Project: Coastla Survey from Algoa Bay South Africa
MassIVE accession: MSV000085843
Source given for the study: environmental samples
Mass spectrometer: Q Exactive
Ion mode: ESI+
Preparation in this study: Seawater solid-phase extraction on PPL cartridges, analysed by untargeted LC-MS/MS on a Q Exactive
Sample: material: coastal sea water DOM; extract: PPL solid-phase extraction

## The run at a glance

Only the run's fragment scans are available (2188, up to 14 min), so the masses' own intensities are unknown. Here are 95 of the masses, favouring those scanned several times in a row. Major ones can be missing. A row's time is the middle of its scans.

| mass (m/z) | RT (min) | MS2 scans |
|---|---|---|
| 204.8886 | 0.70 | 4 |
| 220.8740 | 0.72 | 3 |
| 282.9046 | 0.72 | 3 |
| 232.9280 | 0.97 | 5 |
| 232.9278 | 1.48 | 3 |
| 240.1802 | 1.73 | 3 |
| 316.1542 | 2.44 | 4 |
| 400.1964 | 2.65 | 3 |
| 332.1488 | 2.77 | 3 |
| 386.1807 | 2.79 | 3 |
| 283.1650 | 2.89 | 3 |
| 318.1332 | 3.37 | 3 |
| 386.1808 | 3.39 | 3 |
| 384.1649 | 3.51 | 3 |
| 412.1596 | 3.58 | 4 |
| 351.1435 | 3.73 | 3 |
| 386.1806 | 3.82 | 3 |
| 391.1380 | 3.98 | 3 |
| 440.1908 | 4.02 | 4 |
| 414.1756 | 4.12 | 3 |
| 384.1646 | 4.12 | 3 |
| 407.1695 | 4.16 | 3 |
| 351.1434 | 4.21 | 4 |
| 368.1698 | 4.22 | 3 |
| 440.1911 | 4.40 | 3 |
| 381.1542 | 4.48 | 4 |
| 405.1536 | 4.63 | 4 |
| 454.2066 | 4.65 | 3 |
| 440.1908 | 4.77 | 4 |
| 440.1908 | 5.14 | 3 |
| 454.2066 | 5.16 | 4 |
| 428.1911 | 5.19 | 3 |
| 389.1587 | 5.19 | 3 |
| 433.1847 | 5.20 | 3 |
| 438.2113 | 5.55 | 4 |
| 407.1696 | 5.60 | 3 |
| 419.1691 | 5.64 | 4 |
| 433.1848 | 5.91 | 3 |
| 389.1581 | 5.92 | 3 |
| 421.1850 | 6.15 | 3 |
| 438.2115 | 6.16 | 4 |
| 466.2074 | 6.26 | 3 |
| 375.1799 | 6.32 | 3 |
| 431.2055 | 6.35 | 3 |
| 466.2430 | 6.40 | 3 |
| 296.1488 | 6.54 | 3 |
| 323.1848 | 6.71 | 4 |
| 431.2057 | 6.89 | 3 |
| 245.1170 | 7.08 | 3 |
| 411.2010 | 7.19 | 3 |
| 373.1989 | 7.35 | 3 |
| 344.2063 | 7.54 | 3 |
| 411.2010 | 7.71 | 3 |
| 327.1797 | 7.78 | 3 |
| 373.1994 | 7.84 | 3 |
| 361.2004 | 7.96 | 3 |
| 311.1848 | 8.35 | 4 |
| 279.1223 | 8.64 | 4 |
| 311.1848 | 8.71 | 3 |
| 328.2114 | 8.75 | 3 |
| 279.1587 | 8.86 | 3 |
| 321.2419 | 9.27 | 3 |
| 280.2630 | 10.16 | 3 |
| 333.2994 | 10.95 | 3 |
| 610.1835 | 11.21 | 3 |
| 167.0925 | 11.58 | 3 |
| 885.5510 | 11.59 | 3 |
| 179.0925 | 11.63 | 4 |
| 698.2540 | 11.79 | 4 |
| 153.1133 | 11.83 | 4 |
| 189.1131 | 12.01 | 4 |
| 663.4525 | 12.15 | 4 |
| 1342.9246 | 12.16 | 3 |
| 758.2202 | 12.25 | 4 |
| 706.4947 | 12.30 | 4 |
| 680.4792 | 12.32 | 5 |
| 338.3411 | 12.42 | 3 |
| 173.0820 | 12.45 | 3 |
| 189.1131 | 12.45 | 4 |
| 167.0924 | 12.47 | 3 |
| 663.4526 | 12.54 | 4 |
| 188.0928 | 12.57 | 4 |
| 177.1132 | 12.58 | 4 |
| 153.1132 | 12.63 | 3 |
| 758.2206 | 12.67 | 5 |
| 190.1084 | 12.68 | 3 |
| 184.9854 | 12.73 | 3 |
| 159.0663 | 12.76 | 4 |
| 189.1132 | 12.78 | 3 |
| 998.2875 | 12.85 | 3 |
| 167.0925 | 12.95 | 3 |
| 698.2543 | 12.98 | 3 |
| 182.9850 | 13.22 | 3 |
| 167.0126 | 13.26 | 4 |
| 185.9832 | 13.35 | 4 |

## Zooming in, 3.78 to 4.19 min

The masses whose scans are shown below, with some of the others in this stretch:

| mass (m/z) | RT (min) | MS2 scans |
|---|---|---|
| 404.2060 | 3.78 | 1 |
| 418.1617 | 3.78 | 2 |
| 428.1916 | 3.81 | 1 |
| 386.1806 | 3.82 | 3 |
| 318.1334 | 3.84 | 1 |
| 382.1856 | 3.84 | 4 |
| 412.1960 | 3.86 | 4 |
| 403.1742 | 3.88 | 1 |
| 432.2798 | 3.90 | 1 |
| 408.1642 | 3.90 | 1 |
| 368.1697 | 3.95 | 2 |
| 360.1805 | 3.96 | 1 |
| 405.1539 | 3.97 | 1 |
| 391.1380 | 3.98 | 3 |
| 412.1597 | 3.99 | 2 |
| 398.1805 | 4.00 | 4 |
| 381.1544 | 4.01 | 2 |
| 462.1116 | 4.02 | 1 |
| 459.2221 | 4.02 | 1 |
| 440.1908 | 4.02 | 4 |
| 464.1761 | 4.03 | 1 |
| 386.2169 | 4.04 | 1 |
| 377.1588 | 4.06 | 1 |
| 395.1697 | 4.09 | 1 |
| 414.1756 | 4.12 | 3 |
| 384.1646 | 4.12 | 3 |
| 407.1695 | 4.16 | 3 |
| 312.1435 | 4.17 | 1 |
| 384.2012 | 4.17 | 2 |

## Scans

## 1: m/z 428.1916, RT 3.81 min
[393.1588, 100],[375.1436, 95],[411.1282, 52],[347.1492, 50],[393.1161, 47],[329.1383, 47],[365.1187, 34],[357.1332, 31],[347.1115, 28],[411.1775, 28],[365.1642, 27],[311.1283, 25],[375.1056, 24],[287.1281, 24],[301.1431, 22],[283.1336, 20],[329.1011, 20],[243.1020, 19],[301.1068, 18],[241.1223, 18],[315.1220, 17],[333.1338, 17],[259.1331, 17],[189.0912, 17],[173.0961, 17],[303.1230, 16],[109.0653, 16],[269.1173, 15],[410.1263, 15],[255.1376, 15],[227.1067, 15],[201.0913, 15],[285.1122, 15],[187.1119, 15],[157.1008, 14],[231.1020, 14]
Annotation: Ion C20H30NO9+, likely [M+NH4]+ of C20H26O9; structure open. Estimated probability 0.94.
Peak assignments:
109.0653 C7H9O+
157.1008 C12H13+
173.0961 C12H13O+
187.1119 C13H15O+
189.0912 C12H13O2+
201.0913 C13H13O2+
227.1067 C15H15O2+
231.1020 C14H15O3+
255.1376 C17H19O2+
259.1331 C16H19O3+
269.1173 C17H17O3+
283.1336 C18H19O3+
285.1122 C17H17O4+
287.1281 C17H19O4+
301.1068 C17H17O5+
301.1431 C18H21O4+
303.1230 C17H19O5+
311.1283 C19H19O4+
329.1383 C19H21O5+
333.1338 C18H21O6+
347.1492 C19H23O6+
357.1332 C20H21O6+
375.1436 C20H23O7+

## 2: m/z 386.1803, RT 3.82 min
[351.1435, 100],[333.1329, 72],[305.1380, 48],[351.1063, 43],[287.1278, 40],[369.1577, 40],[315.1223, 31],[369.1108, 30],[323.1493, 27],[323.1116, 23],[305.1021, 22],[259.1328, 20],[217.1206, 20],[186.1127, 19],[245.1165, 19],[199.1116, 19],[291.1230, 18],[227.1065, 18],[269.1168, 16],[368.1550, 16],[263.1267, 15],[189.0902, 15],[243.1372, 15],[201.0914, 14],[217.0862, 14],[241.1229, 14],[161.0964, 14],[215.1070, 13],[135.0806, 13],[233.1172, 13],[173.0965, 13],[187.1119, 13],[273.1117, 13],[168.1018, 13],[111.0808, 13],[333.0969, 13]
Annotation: Ion C18H28NO8+, likely [M+NH4]+ of C18H24O8; structure open. Estimated probability 0.95.
Peak assignments:
111.0808 C7H11O+
161.0964 C11H13O+
168.1018 C9H14NO2+
173.0965 C12H13O+
186.1127 C9H16NO3+
187.1119 C13H15O+
199.1116 C14H15O+
201.0914 C13H13O2+
227.1065 C15H15O2+
233.1172 C14H17O3+
241.1229 C16H17O2+
259.1328 C16H19O3+
269.1168 C17H17O3+
273.1117 C16H17O4+
287.1278 C17H19O4+
291.1230 C16H19O5+
305.1021 C16H17O6+
305.1380 C17H21O5+
315.1223 C18H19O5+
323.1493 C17H23O6+
333.1329 C18H21O6+
351.1435 C18H23O7+

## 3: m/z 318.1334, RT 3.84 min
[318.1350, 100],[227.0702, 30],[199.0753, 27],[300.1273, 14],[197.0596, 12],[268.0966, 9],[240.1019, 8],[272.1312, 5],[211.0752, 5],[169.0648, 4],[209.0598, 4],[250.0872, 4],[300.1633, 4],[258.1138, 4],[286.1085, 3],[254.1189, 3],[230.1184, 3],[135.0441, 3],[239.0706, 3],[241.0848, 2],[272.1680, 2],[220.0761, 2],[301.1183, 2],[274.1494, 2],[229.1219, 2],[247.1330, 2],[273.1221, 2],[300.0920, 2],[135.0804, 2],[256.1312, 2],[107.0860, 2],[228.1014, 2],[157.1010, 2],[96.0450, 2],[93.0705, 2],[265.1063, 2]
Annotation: Ion C17H20NO5+, likely [M+H]+ of C17H19NO5; structure open. Estimated probability 0.93.
Possible structures for C17H19NO5 [M+H]+ (probability):
17% Haemanthidine, COC1C=CC23c4cc5c(cc4C(O)N(CC2O)C3C1)OCO5
3% COC1C=CC23c4cc5c(cc4C(O)OC2CNC3C1)OCO5 (in silico)
80% not listed
Peak assignments:
93.0705 C7H9+
96.0450 C5H6NO+
107.0860 C8H11+
135.0441 C8H7O2+
157.1010 C12H13+
169.0648 C12H9O+
197.0596 C13H9O2+
199.0753 C13H11O2+
209.0598 C14H9O2+
211.0752 C14H11O2+
220.0761 C15H10NO+
227.0702 C14H11O3+
228.1014 C14H14NO2+
229.1219 C15H17O2+
230.1184 C14H16NO2+
239.0706 C15H11O3+
240.1019 C15H14NO2+
247.1330 C15H19O3+
250.0872 C16H12NO2+
254.1189 C16H16NO2+
258.1138 C15H16NO3+
268.0966 C16H14NO3+
286.1085 C16H16NO4+
318.1350 precursor

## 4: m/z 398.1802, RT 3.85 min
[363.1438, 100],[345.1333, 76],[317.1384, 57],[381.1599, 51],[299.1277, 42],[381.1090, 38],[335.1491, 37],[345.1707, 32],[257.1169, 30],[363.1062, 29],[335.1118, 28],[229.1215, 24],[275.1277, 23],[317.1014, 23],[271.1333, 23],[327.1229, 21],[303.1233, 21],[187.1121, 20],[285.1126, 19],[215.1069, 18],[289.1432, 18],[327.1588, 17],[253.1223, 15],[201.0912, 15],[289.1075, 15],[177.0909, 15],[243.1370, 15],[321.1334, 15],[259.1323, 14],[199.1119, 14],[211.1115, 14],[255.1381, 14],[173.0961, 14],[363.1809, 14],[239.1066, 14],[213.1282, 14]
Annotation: Ion C19H28NO8+, likely [M+NH4]+ of C19H24O8; structure open. Estimated probability 0.96.
Peak assignments:
173.0961 C12H13O+
177.0909 C11H13O2+
187.1121 C13H15O+
199.1119 C14H15O+
201.0912 C13H13O2+
211.1115 C15H15O+
213.1282 C15H17O+
215.1069 C14H15O2+
239.1066 C16H15O2+
253.1223 C17H17O2+
255.1381 C17H19O2+
257.1169 C16H17O3+
259.1323 C16H19O3+
271.1333 C17H19O3+
275.1277 C16H19O4+
285.1126 C17H17O4+
289.1075 C16H17O5+
289.1432 C17H21O4+
299.1277 C18H19O4+
303.1233 C17H19O5+
317.1384 C18H21O5+
321.1334 C17H21O6+
327.1229 C19H19O5+
335.1491 C18H23O6+
345.1333 C19H21O6+
363.1438 C19H23O7+

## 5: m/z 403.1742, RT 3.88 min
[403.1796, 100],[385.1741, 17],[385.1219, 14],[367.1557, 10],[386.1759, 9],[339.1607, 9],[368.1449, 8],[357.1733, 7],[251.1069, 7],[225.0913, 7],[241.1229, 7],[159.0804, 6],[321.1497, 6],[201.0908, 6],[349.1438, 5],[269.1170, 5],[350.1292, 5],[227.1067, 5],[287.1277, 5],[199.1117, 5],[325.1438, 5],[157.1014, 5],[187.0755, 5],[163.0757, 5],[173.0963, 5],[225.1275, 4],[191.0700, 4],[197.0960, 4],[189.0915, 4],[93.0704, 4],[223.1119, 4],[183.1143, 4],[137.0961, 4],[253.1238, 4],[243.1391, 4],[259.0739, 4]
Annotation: Mass differences fit 3 H2O to 349.1438, C6H10O5 to 241.1229, C6H12O6 to 223.1119. Fragments with one fitting formula: 157.1014 C12H13+, 137.0961 C9H13O+, 93.0704 C7H9+.

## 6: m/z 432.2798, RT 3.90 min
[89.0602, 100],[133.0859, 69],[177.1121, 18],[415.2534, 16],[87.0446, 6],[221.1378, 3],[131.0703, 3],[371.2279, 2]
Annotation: Likely Nonaethylene glycol, OCCOCCOCCOCCOCCOCCOCCOCCOCCO (C18H38O10, [M+NH4]+). Estimated probability 0.88. Class: Organooxygen compounds.
Possible structures for C18H38O10 [M+NH4]+ (probability):
88% Nonaethylene glycol, OCCOCCOCCOCCOCCOCCOCCOCCOCCO
12% not listed
Peak assignments:
87.0446 C4H7O2+
89.0602 C4H9O2+ (piece *CCOCCO)
177.1121 C8H17O4+ (piece *CCOCCOCCOCCO)
415.2534 C18H39O10+

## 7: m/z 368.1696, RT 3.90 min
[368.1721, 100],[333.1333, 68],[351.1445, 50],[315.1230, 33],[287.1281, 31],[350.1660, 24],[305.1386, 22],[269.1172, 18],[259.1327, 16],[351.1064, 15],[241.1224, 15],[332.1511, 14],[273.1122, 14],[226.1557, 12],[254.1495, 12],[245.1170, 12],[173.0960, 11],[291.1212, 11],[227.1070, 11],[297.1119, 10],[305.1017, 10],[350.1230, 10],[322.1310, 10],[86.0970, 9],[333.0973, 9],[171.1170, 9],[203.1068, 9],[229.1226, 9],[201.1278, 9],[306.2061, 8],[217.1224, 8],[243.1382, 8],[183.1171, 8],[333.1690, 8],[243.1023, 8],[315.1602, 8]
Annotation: Ion C18H26NO7+, likely [M+NH4]+ of C18H22O7; structure open. Estimated probability 0.97.
Peak assignments:
171.1170 C13H15+
173.0960 C12H13O+
183.1171 C14H15+
201.1278 C14H17O+
203.1068 C13H15O2+
217.1224 C14H17O2+
227.1070 C15H15O2+
229.1226 C15H17O2+
241.1224 C16H17O2+
243.1023 C15H15O3+
243.1382 C16H19O2+
245.1170 C15H17O3+
259.1327 C16H19O3+
269.1172 C17H17O3+
273.1122 C16H17O4+
287.1281 C17H19O4+
297.1119 C18H17O4+
305.1017 C16H17O6+
305.1386 C17H21O5+
315.1230 C18H19O5+
333.1333 C18H21O6+
351.1445 C18H23O7+
368.1721 precursor

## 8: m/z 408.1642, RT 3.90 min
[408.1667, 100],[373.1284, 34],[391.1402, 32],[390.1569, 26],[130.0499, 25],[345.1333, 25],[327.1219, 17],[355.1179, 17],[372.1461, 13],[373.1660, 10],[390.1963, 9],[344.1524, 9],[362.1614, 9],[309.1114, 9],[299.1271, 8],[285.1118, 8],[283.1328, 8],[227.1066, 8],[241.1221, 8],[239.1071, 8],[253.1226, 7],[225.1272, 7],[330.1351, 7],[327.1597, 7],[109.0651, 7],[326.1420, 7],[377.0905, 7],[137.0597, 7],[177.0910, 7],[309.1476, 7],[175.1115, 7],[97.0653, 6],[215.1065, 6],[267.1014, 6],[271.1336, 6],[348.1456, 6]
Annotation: Ion formula probably C20H26NO8+. Estimated probability 0.77.
Peak assignments:
97.0653 C6H9O+
109.0651 C7H9O+
137.0597 C8H9O2+
175.1115 C12H15O+
177.0910 C11H13O2+
215.1065 C14H15O2+
225.1272 C16H17O+
227.1066 C15H15O2+
239.1071 C16H15O2+
241.1221 C16H17O2+
253.1226 C17H17O2+
267.1014 C17H15O3+
271.1336 C17H19O3+
283.1328 C18H19O3+
285.1118 C17H17O4+
330.1351 C18H20NO5+
345.1333 C19H21O6+
348.1456 C18H22NO6+
355.1179 C20H19O6+
362.1614 C19H24NO6+
373.1284 C20H21O7+
391.1402 C20H23O8+
408.1667 precursor

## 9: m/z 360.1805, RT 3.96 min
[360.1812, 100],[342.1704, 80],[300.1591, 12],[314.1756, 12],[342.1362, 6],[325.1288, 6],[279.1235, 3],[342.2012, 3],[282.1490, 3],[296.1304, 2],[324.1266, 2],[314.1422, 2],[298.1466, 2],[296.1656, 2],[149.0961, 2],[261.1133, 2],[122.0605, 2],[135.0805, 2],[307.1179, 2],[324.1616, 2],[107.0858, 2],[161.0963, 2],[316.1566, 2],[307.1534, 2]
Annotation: The ion is C20H26NO5+. Estimated probability 1.00.
Peak assignments:
279.1235 C15H19O5+
300.1591 C18H22NO3+
314.1756 C19H24NO3+
342.1704 C20H24NO4+
360.1812 precursor

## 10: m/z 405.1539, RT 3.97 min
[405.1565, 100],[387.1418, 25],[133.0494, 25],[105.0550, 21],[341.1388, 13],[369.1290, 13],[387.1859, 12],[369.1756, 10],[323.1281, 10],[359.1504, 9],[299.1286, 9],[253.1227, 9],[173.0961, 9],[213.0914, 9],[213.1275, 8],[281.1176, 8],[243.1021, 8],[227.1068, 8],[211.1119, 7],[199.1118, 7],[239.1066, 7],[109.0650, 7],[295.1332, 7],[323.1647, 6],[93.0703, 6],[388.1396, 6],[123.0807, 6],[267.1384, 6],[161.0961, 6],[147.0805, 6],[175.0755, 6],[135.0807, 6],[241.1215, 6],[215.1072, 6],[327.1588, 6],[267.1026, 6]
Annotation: The ion is C21H25O8+. Estimated probability 0.91.
Peak assignments:
93.0703 C7H9+
105.0550 C4H9O3+
109.0650 C7H9O+
123.0807 C8H11O+
133.0494 C5H9O4+
147.0805 C10H11O+
161.0961 C11H13O+
173.0961 C12H13O+
175.0755 C11H11O2+
199.1118 C14H15O+
211.1119 C15H15O+
213.0914 C14H13O2+
213.1275 C15H17O+
215.1072 C14H15O2+
227.1068 C15H15O2+
239.1066 C16H15O2+
243.1021 C15H15O3+
253.1227 C17H17O2+
267.1026 C17H15O3+
267.1384 C18H19O2+
281.1176 C18H17O3+
295.1332 C19H19O3+
299.1286 C18H19O4+
323.1281 C20H19O4+
327.1588 C20H23O4+
341.1388 C20H21O5+
359.1504 C20H23O6+
405.1565 precursor

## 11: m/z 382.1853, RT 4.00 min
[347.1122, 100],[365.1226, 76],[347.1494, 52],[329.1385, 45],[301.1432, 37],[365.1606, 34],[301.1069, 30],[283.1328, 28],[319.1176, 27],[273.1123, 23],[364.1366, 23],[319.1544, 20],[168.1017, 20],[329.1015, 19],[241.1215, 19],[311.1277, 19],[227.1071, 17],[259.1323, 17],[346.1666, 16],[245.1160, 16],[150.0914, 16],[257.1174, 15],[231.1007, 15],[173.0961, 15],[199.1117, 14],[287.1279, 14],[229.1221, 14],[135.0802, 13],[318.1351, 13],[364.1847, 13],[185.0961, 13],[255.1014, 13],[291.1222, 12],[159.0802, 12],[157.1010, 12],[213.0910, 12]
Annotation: Mass differences fit NH3 to 365.1606, H2O + NH3 to 347.1494, C3H9NO2 to 291.1222. Fragments with one fitting formula: 159.0802 C11H11O+, 157.1010 C12H13+, 150.0914 C9H12NO+.

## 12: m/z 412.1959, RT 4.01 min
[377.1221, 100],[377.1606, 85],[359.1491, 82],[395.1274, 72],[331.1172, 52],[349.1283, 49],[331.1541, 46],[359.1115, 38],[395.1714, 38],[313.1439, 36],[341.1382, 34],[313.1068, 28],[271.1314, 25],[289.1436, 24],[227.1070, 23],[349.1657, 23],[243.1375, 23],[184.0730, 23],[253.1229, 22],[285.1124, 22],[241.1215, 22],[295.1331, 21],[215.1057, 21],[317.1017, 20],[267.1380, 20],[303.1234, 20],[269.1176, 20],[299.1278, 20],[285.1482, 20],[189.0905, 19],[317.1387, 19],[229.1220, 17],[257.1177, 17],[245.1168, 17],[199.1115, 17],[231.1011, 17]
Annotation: Ion C20H30NO8+, likely [M+NH4]+ of C20H26O8; structure open. Estimated probability 0.94.
Peak assignments:
189.0905 C12H13O2+
199.1115 C14H15O+
229.1220 C15H17O2+
231.1011 C14H15O3+
243.1375 C16H19O2+
245.1168 C15H17O3+
253.1229 C17H17O2+
267.1380 C18H19O2+
269.1176 C17H17O3+
285.1124 C17H17O4+
285.1482 C18H21O3+
289.1436 C17H21O4+
295.1331 C19H19O3+
299.1278 C18H19O4+
303.1234 C17H19O5+
313.1068 C18H17O5+
313.1439 C19H21O4+
317.1017 C17H17O6+
317.1387 C18H21O5+
331.1172 C18H19O6+
331.1541 C19H23O5+
341.1382 C20H21O5+
349.1283 C18H21O7+
349.1657 C19H25O6+
359.1491 C20H23O6+
377.1606 C20H25O7+
395.1714 C20H27O8+

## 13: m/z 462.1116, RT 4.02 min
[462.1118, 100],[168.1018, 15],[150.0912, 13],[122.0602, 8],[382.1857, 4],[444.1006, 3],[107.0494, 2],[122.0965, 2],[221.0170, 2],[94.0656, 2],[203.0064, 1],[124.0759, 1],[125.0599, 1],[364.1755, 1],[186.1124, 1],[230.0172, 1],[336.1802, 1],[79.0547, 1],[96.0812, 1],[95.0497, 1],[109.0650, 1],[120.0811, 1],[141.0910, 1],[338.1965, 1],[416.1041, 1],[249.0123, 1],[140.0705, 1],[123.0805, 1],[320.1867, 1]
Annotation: Ion C19H29BrNO7+, likely [M+H]+ of C19H28BrNO7; structure open. Estimated probability 0.96. Class: Macrolides and analogues.
Possible structures for C19H28BrNO7 [M+H]+ (probability):
13% CC1CC(O)(C(C)Br)C(=O)OC2CCN(C)CC=C(COC(=O)C1(C)O)C2=O (in silico)
4% CC1CC(O)(C(C)O)C(=O)OC2CCN(C)CC=C(COC(=O)C1(C)Br)C2=O (in silico)
83% not listed
Peak assignments:
79.0547 C6H7+
94.0656 C6H8N+
95.0497 C6H7O+
96.0812 C6H10N+
107.0494 C7H7O+
109.0650 C7H9O+
120.0811 C8H10N+
122.0602 C7H8NO+
122.0965 C8H12N+
124.0759 C7H10NO+
125.0599 C7H9O2+
141.0910 C8H13O2+
150.0912 C9H12NO+
168.1018 C9H14NO2+
186.1124 C9H16NO3+
221.0170 C8H14BrO2+
230.0172 C9H13BrNO+
336.1802 C18H26NO5+
364.1755 C19H26NO6+
382.1857 C19H28NO7+
462.1118 precursor

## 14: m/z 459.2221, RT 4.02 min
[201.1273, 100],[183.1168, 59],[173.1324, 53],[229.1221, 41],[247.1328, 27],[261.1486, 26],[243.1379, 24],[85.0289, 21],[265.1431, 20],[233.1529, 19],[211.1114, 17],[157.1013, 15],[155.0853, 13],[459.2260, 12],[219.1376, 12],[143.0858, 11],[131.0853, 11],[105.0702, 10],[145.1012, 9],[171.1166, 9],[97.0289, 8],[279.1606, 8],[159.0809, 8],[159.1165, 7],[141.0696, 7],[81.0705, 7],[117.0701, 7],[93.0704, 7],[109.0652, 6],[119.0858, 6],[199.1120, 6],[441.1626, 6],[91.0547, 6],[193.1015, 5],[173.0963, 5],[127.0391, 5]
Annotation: Ion C22H35O10+, likely [M+H]+ of C22H34O10; structure open. Estimated probability 0.96. Class: Prenol lipids.
Peak assignments:
81.0705 C6H9+
85.0289 C4H5O2+
91.0547 C7H7+
93.0704 C7H9+
97.0289 C5H5O2+
105.0702 C8H9+
109.0652 C7H9O+
117.0701 C9H9+
119.0858 C9H11+
127.0391 C6H7O3+
131.0853 C10H11+
141.0696 C11H9+
143.0858 C11H11+
155.0853 C12H11+
157.1013 C12H13+
159.0809 C11H11O+
159.1165 C12H15+
171.1166 C13H15+
173.0963 C12H13O+
173.1324 C13H17+
183.1168 C14H15+
193.1015 C15H13+
199.1120 C14H15O+
201.1273 C14H17O+
211.1114 C15H15O+
219.1376 C14H19O2+
229.1221 C15H17O2+
243.1379 C16H19O2+
247.1328 C15H19O3+
261.1486 C16H21O3+
265.1431 C15H21O4+
459.2260 precursor

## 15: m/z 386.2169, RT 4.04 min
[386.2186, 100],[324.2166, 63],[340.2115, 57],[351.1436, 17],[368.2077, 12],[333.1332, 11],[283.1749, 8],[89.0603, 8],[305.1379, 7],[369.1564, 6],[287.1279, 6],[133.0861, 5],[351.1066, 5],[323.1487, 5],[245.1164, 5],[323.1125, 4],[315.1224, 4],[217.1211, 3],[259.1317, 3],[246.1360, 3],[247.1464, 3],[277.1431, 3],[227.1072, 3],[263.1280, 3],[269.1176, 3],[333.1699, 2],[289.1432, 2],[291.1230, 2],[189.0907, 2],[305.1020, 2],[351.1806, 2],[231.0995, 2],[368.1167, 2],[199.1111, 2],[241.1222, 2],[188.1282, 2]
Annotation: Ion formula probably C19H32NO7+. This spectrum alone may not be enough to confirm it. Estimated probability 0.78.
Peak assignments:
89.0603 C4H9O2+
269.1176 C17H17O3+
277.1431 C16H21O4+
283.1749 C12H27O7+
287.1279 C17H19O4+
305.1379 C17H21O5+
323.1487 C17H23O6+
324.2166 C18H30NO4+
340.2115 C18H30NO5+
368.2077 C19H30NO6+
386.2186 precursor

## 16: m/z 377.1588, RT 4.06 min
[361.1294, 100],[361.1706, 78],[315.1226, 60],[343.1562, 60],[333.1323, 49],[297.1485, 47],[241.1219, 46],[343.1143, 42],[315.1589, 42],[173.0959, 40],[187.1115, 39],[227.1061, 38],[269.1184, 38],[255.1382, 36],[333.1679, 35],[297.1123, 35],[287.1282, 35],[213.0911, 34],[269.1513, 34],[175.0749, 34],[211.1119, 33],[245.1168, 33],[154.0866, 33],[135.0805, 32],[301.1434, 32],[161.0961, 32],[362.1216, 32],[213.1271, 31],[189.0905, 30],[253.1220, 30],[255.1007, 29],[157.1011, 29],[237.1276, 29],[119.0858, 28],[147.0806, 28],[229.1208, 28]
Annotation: The ion is C20H25O7+. Estimated probability 0.96.
Peak assignments:
119.0858 C9H11+
147.0806 C10H11O+
157.1011 C12H13+
161.0961 C11H13O+
173.0959 C12H13O+
175.0749 C11H11O2+
187.1115 C13H15O+
189.0905 C12H13O2+
211.1119 C15H15O+
213.0911 C14H13O2+
213.1271 C15H17O+
227.1061 C15H15O2+
237.1276 C17H17O+
241.1219 C16H17O2+
245.1168 C15H17O3+
253.1220 C17H17O2+
255.1382 C17H19O2+
269.1184 C17H17O3+
287.1282 C17H19O4+
297.1123 C18H17O4+
297.1485 C19H21O3+
301.1434 C18H21O4+
315.1226 C18H19O5+
315.1589 C19H23O4+
361.1294 C19H21O7+

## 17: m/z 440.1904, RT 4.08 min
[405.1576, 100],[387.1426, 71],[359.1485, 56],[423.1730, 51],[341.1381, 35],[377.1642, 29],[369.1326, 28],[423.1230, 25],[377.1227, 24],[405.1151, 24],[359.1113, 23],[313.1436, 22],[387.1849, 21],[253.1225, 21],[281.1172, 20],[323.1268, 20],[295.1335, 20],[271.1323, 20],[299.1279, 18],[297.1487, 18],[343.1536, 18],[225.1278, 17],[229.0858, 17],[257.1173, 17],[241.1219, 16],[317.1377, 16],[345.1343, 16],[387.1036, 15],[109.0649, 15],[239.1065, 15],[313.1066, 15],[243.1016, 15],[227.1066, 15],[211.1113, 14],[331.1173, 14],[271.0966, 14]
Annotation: Ion C21H30NO9+, likely [M+NH4]+ of C21H26O9; structure open.

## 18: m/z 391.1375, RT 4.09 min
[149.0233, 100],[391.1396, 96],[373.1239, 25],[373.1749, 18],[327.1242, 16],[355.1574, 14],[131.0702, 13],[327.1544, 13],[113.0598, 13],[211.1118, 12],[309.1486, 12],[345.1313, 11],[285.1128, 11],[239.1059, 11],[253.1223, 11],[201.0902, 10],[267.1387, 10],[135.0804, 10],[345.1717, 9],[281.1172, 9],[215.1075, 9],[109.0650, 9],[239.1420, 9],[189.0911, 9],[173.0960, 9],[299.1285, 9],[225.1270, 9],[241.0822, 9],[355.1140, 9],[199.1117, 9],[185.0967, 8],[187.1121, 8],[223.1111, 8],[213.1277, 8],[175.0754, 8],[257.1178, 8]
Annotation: The ion is C20H23O8+. Estimated probability 1.00.
Peak assignments:
109.0650 C7H9O+
113.0598 C6H9O2+
131.0702 C6H11O3+
149.0233 C8H5O3+
173.0960 C12H13O+
175.0754 C11H11O2+
185.0967 C13H13O+
187.1121 C13H15O+
189.0911 C12H13O2+
199.1117 C14H15O+
211.1118 C15H15O+
213.1277 C15H17O+
215.1075 C14H15O2+
223.1111 C16H15O+
225.1270 C16H17O+
253.1223 C17H17O2+
257.1178 C16H17O3+
267.1387 C18H19O2+
281.1172 C18H17O3+
285.1128 C17H17O4+
299.1285 C18H19O4+
327.1242 C19H19O5+
391.1396 precursor

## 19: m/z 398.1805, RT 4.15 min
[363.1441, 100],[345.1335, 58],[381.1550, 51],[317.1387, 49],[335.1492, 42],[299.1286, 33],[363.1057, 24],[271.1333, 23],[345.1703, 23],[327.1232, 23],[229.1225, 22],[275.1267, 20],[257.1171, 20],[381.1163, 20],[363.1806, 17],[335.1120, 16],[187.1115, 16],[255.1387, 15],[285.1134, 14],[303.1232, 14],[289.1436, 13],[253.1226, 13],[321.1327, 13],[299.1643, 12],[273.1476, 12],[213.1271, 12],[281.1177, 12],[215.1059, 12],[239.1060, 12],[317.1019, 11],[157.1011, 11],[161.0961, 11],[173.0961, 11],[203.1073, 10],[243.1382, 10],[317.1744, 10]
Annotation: Ion C19H28NO8+, likely [M+NH4]+ of C19H24O8; structure open. Estimated probability 0.97.
Peak assignments:
157.1011 C12H13+
161.0961 C11H13O+
173.0961 C12H13O+
187.1115 C13H15O+
203.1073 C13H15O2+
213.1271 C15H17O+
229.1225 C15H17O2+
243.1382 C16H19O2+
253.1226 C17H17O2+
255.1387 C17H19O2+
257.1171 C16H17O3+
271.1333 C17H19O3+
281.1177 C18H17O3+
285.1134 C17H17O4+
289.1436 C17H21O4+
299.1286 C18H19O4+
303.1232 C17H19O5+
317.1019 C17H17O6+
317.1387 C18H21O5+
327.1232 C19H19O5+
335.1492 C18H23O6+
345.1335 C19H21O6+
363.1441 C19H23O7+
381.1550 C19H25O8+

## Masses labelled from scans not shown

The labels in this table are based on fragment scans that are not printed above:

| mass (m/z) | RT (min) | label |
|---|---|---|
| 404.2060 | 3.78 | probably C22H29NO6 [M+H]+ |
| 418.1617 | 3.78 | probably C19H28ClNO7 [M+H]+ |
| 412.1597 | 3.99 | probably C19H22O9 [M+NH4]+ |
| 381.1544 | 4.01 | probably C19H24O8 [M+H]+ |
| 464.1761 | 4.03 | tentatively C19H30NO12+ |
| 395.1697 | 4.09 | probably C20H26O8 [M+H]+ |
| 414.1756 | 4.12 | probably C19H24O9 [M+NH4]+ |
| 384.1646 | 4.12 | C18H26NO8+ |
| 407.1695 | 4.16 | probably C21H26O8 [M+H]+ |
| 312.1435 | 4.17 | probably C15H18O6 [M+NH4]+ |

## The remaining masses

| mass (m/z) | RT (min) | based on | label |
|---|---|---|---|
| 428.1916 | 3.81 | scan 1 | probably C20H26O9 [M+NH4]+ |
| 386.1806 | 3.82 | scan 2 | probably C18H24O8 [M+NH4]+ |
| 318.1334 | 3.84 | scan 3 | probably C17H19NO5 [M+H]+ |
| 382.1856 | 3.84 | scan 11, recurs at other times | no label (perhaps background, or a peak's tail) |
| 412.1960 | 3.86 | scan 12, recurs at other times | probably C20H26O8 [M+NH4]+ (perhaps background, or a peak's tail) |
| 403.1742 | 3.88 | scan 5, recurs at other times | no label (perhaps background, or a peak's tail) |
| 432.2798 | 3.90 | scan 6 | likely Nonaethylene glycol, C18H38O10 [M+NH4]+, usually a lab contaminant |
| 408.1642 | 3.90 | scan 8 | tentatively C20H26NO8+ |
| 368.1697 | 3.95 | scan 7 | probably C18H22O7 [M+NH4]+ |
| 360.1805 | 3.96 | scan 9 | C20H26NO5+ |
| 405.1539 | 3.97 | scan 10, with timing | probably [M+H-H2O]+ of the molecule that gives 440.1908 (C21H26O9) |
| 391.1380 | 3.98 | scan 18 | C20H23O8+ |
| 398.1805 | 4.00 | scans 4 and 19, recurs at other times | probably C19H24O8 [M+NH4]+ (perhaps background, or a peak's tail) |
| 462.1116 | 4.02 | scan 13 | probably C19H28BrNO7 [M+H]+ |
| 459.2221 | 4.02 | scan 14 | probably C22H34O10 [M+H]+ |
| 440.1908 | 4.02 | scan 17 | probably C21H26O9 [M+NH4]+ |
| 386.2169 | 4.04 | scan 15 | tentatively C19H32NO7+ |
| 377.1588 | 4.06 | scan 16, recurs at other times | C20H25O7+ (perhaps background, or a peak's tail) |
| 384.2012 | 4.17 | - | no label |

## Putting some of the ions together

- At 4.02 min, 2 masses probably come from one molecule, C21H26O9: 440.1908 [M+NH4]+ and 405.1539 [M+H-H2O]+.